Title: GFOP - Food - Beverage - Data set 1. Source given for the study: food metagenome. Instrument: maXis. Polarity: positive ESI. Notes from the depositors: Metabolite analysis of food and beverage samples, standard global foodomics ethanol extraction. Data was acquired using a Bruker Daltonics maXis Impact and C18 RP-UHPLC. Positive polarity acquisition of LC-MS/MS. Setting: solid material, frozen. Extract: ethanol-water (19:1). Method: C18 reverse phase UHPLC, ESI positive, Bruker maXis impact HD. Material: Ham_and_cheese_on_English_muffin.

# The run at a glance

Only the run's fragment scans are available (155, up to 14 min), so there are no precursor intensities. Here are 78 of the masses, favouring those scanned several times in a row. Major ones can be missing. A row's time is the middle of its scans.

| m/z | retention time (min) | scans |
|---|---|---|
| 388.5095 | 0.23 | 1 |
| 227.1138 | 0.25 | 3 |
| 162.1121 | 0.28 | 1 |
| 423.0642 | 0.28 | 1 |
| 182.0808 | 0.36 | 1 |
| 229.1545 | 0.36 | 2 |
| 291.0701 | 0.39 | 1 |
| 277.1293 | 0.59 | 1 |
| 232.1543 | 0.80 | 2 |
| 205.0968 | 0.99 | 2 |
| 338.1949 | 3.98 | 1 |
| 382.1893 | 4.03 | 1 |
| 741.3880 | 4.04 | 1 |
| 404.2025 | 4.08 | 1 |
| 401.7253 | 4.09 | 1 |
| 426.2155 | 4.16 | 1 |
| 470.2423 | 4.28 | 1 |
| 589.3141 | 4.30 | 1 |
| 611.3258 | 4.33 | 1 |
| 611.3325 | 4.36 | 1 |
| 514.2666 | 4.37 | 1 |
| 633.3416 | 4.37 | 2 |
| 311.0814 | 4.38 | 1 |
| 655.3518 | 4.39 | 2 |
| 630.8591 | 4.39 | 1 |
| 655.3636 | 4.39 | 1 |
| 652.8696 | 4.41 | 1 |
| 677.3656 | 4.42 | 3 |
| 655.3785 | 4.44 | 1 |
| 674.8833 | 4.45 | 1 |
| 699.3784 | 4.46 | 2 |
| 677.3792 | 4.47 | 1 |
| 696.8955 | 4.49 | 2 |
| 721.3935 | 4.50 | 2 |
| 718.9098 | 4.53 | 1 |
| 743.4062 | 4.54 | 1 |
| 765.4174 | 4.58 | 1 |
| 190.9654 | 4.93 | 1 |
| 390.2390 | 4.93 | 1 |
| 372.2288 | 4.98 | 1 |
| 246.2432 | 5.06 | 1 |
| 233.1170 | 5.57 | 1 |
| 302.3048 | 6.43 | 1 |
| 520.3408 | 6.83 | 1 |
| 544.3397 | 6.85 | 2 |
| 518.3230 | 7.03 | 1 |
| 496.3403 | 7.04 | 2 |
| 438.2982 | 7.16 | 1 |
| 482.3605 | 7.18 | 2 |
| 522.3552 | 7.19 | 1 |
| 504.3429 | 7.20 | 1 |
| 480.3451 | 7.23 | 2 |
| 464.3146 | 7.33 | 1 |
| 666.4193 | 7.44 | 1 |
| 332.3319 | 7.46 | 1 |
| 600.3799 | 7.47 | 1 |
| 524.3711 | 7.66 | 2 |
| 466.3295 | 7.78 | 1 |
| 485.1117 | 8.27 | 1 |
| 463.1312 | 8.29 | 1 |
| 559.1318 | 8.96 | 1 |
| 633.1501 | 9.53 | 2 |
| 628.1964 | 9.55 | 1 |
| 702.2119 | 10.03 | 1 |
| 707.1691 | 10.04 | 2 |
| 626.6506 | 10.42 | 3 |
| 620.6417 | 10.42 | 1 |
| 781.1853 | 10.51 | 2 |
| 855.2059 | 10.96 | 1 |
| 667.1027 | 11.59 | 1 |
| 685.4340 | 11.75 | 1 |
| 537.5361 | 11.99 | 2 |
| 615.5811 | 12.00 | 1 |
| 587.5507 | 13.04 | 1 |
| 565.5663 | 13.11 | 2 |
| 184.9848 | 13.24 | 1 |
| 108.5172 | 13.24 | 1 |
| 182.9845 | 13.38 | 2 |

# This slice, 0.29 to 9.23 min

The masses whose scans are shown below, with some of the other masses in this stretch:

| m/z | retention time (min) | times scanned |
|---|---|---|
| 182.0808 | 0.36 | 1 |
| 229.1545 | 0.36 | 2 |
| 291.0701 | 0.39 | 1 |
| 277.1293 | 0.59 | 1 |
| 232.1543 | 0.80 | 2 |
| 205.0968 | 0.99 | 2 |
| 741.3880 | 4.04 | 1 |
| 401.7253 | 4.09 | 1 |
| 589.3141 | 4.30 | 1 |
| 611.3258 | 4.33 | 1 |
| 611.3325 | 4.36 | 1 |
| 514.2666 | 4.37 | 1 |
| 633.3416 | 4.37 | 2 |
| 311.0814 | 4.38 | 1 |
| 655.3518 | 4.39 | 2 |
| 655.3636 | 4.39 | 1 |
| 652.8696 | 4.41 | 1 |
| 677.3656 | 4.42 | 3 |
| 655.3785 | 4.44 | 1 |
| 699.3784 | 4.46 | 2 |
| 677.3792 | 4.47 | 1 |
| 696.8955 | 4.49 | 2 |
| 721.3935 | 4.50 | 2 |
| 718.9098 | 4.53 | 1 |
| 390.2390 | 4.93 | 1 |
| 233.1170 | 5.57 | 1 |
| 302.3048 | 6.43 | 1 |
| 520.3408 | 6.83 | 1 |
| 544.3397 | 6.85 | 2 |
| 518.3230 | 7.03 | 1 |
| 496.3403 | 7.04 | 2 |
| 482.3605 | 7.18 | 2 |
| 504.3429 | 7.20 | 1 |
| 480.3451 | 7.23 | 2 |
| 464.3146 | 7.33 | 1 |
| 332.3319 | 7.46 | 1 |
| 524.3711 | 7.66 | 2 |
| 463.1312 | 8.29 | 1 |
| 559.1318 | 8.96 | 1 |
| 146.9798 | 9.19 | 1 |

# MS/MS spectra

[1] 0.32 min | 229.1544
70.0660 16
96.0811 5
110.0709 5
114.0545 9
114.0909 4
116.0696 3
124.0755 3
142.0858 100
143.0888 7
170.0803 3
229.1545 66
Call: [M]+ of C11H21N2O3; best candidate, uncertain: Tmap, CC(C(=O)N1CCCC1C(=O)[O-])[N+](C)(C)C.
Annotated peaks:
  229.1545 = C11H21N2O3+ (precursor)
  142.0858 = C7H12NO2+
  114.0545 = C5H8NO2+
  96.0811 = C6H10N+
  70.0660 = C4H8N+
Ranked candidates:
  Tmap, CC(C(=O)N1CCCC1C(=O)[O-])[N+](C)(C)C as [M]+ 0.68
  C[N+](C)(C)CCC(=O)N1CCCC1C(=O)O as [M]+ (in silico) 0.03
  something else 0.29

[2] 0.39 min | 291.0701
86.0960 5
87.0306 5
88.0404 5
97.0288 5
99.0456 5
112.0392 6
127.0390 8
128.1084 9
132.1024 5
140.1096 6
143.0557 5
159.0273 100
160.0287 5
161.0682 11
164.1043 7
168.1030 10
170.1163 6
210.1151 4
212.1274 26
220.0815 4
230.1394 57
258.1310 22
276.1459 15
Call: [M+Na]+ of C10H12N4O5, probably Inosine, O=c1nc[nH]c2c1ncn2C1OC(CO)C(O)C1O. Much of the strong signal is not assigned to this ion.

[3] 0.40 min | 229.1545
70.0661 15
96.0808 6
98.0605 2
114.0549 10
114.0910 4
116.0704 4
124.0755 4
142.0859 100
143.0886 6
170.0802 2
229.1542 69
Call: [M]+ of C11H21N2O3; best candidate, uncertain: Tmap, CC(C(=O)N1CCCC1C(=O)[O-])[N+](C)(C)C.
Annotated peaks:
  229.1542 = C11H21N2O3+ (precursor)
  142.0859 = C7H12NO2+
  114.0549 = C5H8NO2+
  96.0808 = C6H10N+
  70.0661 = C4H8N+
Ranked candidates:
  Tmap, CC(C(=O)N1CCCC1C(=O)[O-])[N+](C)(C)C as [M]+ 0.69
  C[N+](C)(C)CCC(=O)N1CCCC1C(=O)O as [M]+ (in silico) 0.03
  something else 0.28

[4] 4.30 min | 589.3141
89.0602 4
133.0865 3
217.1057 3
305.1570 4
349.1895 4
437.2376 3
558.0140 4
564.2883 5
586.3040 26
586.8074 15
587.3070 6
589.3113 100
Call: No annotation.

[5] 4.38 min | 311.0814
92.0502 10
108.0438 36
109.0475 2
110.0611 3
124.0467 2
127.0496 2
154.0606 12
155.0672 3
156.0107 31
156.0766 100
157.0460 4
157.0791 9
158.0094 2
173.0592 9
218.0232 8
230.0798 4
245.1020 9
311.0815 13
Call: [M+H]+ of C12H14N4O4S, probably Sulfadimethoxine, COc1cc(NS(=O)(=O)c2ccc(N)cc2)nc(OC)n1. Likely class: Benzene and substituted derivatives.
Annotated peaks:
  311.0815 = C12H15N4O4S+ (precursor)
  245.1020 = C12H13N4O2+
  218.0232 = C6H8N3O4S+ (piece *S(=O)(=O)Nc1cc(OC)nc(OC)n1)
  156.0766 = C6H10N3O2+ (piece *Nc1cc(OC)nc(OC)n1)
  156.0107 = C6H6NO2S+ (piece *S(=O)(=O)c1ccc(N)cc1)
  154.0606 = C6H8N3O2+ (piece *Nc1cc(OC)nc(OC)n1)
  108.0438 = C6H6NO+
  92.0502 = C6H6N+ (piece *c1ccc(N)cc1)
Ranked candidates for C12H14N4O4S [M+H]+:
  Sulfadimethoxine, COc1cc(NS(=O)(=O)c2ccc(N)cc2)nc(OC)n1 0.79
  sulphamoprine, COc1cc(OC)nc(NS(=O)(=O)c2ccc(N)cc2)n1 0.09
  Sulfadoxine, COc1ncnc(NS(=O)(=O)c2ccc(N)cc2)c1OC 0.05
  something else 0.07

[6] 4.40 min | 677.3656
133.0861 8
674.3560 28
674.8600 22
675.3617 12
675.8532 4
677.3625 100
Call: The ion is C36H49N6O7+. A better scan would help confirm this.

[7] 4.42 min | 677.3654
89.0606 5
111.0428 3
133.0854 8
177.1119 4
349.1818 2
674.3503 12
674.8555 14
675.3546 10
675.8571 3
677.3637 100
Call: The ion is C36H49N6O7+. A better scan would help confirm this.

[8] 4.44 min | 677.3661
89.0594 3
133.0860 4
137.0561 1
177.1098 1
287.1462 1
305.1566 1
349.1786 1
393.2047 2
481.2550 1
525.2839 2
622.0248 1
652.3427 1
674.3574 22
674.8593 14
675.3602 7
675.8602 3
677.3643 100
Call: The ion is C36H49N6O7+. A better scan would help confirm this.

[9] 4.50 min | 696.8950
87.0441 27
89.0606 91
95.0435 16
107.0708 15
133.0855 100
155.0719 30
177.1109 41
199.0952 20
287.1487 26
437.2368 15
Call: Unknown.

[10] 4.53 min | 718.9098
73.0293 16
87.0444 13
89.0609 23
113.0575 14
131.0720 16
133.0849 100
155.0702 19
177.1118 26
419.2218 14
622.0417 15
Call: Not annotated.

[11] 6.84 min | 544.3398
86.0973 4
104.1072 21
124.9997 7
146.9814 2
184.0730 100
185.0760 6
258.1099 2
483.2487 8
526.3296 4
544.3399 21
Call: Probably LPC 20:4, C28H50NO7P, as [M+H]+.
Annotated peaks:
  544.3399 = C28H51NO7P+ (precursor)
  526.3296 = C28H49NO6P+
  184.0730 = C5H15NO4P+
  124.9997 = C2H6O4P+
  104.1072 = C5H14NO+

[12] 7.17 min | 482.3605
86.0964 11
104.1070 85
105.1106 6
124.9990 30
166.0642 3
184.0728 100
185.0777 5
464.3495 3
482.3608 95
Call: [M+H]+ of LPC O-16:0, C24H52NO6P; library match, given at the level the spectrum supports. (ether lysophosphatidylcholine).
Annotated peaks:
  482.3608 = C24H53NO6P+ (precursor)
  184.0728 = C5H15NO4P+
  124.9990 = C2H6O4P+
  104.1070 = C5H14NO+
  86.0964 = C5H12N+

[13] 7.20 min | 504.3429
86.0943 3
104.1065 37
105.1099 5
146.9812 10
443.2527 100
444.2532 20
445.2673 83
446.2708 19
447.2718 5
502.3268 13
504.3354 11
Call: Comes out with scan 12, and the two masses fit one molecule, C24H52NO6P, as [M+H]+ there and [M+Na]+ here. That would make the ion C24H52NNaO6P+.

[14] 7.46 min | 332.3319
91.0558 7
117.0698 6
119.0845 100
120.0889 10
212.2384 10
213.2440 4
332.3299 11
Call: Likely dodecyl-[(4-ethylphenyl)methyl]-dimethylazanium, CCCCCCCCCCCC[N+](C)(C)Cc1ccc(CC)cc1 or a close isomer (C23H42N, [M]+). Likely class: Benzene and substituted derivatives.
Annotated peaks:
  332.3299 = C23H42N+ (precursor)
  212.2384 = C14H30N+
  119.0845 = C9H11+
  117.0698 = C9H9+

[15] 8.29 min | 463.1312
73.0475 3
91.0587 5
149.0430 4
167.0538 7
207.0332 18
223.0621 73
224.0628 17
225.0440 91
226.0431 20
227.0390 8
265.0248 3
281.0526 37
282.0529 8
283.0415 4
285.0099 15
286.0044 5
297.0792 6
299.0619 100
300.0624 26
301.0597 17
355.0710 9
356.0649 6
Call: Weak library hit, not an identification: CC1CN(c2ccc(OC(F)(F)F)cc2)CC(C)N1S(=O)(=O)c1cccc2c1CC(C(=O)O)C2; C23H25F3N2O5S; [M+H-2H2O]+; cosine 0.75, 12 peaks.

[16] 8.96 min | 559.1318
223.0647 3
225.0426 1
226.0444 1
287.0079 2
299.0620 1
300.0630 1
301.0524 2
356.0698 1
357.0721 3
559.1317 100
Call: Reads as siloxane background ion. A better scan would help confirm this.

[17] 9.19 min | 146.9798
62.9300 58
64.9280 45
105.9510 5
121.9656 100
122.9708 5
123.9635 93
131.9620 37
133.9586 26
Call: Reads as inorganic or metal-containing ion.

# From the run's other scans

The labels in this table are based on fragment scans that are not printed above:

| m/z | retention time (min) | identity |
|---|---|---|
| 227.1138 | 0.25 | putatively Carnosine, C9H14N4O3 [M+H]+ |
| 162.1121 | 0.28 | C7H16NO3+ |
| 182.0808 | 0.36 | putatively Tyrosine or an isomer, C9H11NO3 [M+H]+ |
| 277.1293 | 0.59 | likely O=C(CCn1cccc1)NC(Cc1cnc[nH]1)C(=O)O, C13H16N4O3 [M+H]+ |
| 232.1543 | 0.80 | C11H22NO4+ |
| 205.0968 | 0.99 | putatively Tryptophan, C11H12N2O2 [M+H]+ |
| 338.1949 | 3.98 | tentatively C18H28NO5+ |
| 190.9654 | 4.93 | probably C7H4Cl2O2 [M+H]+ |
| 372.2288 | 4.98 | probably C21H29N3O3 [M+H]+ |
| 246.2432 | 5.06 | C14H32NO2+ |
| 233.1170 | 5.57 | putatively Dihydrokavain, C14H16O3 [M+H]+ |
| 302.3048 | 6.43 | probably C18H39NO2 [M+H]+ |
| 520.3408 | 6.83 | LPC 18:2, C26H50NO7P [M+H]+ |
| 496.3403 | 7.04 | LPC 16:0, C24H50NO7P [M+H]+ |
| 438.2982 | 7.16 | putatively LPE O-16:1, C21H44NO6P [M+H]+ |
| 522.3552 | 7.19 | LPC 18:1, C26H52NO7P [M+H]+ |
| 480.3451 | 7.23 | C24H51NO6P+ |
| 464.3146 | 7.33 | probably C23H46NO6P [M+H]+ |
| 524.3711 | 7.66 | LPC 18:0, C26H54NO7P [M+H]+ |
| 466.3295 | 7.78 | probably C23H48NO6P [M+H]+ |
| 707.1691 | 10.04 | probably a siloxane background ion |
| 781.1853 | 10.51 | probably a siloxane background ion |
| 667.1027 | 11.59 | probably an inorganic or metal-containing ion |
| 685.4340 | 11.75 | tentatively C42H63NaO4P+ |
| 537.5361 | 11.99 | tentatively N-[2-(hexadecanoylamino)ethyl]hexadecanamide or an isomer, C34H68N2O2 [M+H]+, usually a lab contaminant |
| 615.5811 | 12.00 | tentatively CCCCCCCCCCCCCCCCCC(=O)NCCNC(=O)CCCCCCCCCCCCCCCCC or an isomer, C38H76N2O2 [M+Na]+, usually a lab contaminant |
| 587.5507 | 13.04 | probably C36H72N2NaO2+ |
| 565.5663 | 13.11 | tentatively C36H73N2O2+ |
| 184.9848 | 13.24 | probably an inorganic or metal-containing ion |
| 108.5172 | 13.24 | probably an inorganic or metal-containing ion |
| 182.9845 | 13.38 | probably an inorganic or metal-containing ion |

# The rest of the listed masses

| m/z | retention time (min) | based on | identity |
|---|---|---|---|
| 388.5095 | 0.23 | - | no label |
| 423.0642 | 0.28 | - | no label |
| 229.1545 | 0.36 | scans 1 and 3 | tentatively Tmap, C11H21N2O3 [M]+ |
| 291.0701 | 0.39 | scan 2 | likely Inosine, C10H12N4O5 [M+Na]+ (the spectrum may be mixed) |
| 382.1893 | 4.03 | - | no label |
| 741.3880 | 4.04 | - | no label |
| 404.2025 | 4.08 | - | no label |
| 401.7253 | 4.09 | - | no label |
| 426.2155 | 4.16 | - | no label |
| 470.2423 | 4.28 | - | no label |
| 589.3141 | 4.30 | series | likely a PEG-type polymer or detergent, one of a series with steps of C2H4O |
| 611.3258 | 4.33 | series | likely a PEG-type polymer or detergent, one of a series with steps of C2H4O |
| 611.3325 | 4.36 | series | likely a PEG-type polymer or detergent, one of a series with steps of C2H4O |
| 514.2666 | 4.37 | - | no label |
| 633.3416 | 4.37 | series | likely a PEG-type polymer or detergent, one of a series with steps of C2H4O |
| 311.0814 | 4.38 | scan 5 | likely Sulfadimethoxine, C12H14N4O4S [M+H]+, often an added standard |
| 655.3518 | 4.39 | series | likely a PEG-type polymer or detergent, one of a series with steps of C2H4O |
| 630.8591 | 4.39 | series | likely a PEG-type polymer or detergent, one of a series with steps of C2H4O |
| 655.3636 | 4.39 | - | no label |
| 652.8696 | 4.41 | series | likely a PEG-type polymer or detergent, one of a series with steps of C2H4O |
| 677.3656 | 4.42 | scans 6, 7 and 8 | probably C36H49N6O7+ |
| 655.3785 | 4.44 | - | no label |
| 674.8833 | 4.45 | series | likely a PEG-type polymer or detergent, one of a series with steps of C2H4O |
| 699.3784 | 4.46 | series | likely a PEG-type polymer or detergent, one of a series with steps of C2H4O |
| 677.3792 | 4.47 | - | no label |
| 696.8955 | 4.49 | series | likely a PEG-type polymer or detergent, one of a series with steps of C2H4O |
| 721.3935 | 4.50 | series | likely a PEG-type polymer or detergent, one of a series with steps of C2H4O |
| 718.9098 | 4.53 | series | likely a PEG-type polymer or detergent, one of a series with steps of C2H4O |
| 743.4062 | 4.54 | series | likely a PEG-type polymer or detergent, one of a series with steps of C2H4O |
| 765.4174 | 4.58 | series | likely a PEG-type polymer or detergent, one of a series with steps of C2H4O |
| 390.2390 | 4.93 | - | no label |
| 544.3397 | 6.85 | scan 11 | likely LPC 20:4, C28H50NO7P [M+H]+ |
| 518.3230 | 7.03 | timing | probably [M+Na]+ of the molecule that gives 496.3403 (LPC 16:0) |
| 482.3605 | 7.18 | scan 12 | putatively LPC O-16:0, C24H52NO6P [M+H]+ |
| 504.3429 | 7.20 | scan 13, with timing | probably [M+Na]+ of the molecule that gives 482.3605 (putatively LPC O-16:0) |
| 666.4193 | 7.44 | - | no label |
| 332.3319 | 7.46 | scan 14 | likely dodecyl-[(4-ethylphenyl)methyl]-dimethylazanium or an isomer, C23H42N [M]+, usually a lab contaminant |
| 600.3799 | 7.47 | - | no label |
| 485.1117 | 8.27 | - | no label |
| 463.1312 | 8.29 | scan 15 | no label |
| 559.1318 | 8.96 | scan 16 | probably a siloxane background ion |
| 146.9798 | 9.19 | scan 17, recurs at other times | probably an inorganic or metal-containing ion (perhaps background, or a peak's tail) |
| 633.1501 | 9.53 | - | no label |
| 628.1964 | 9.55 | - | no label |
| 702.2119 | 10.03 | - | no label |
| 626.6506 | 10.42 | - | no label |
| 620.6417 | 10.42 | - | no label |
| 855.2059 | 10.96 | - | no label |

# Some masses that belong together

- At 7.04 min, 2 masses probably come from one molecule, LPC 16:0 (C24H50NO7P): 496.3403 [M+H]+ and 518.3230 [M+Na]+.
- At 7.18 min, 2 masses probably come from one molecule, putatively LPC O-16:0 (C24H52NO6P): 482.3605 [M+H]+ and 504.3429 [M+Na]+.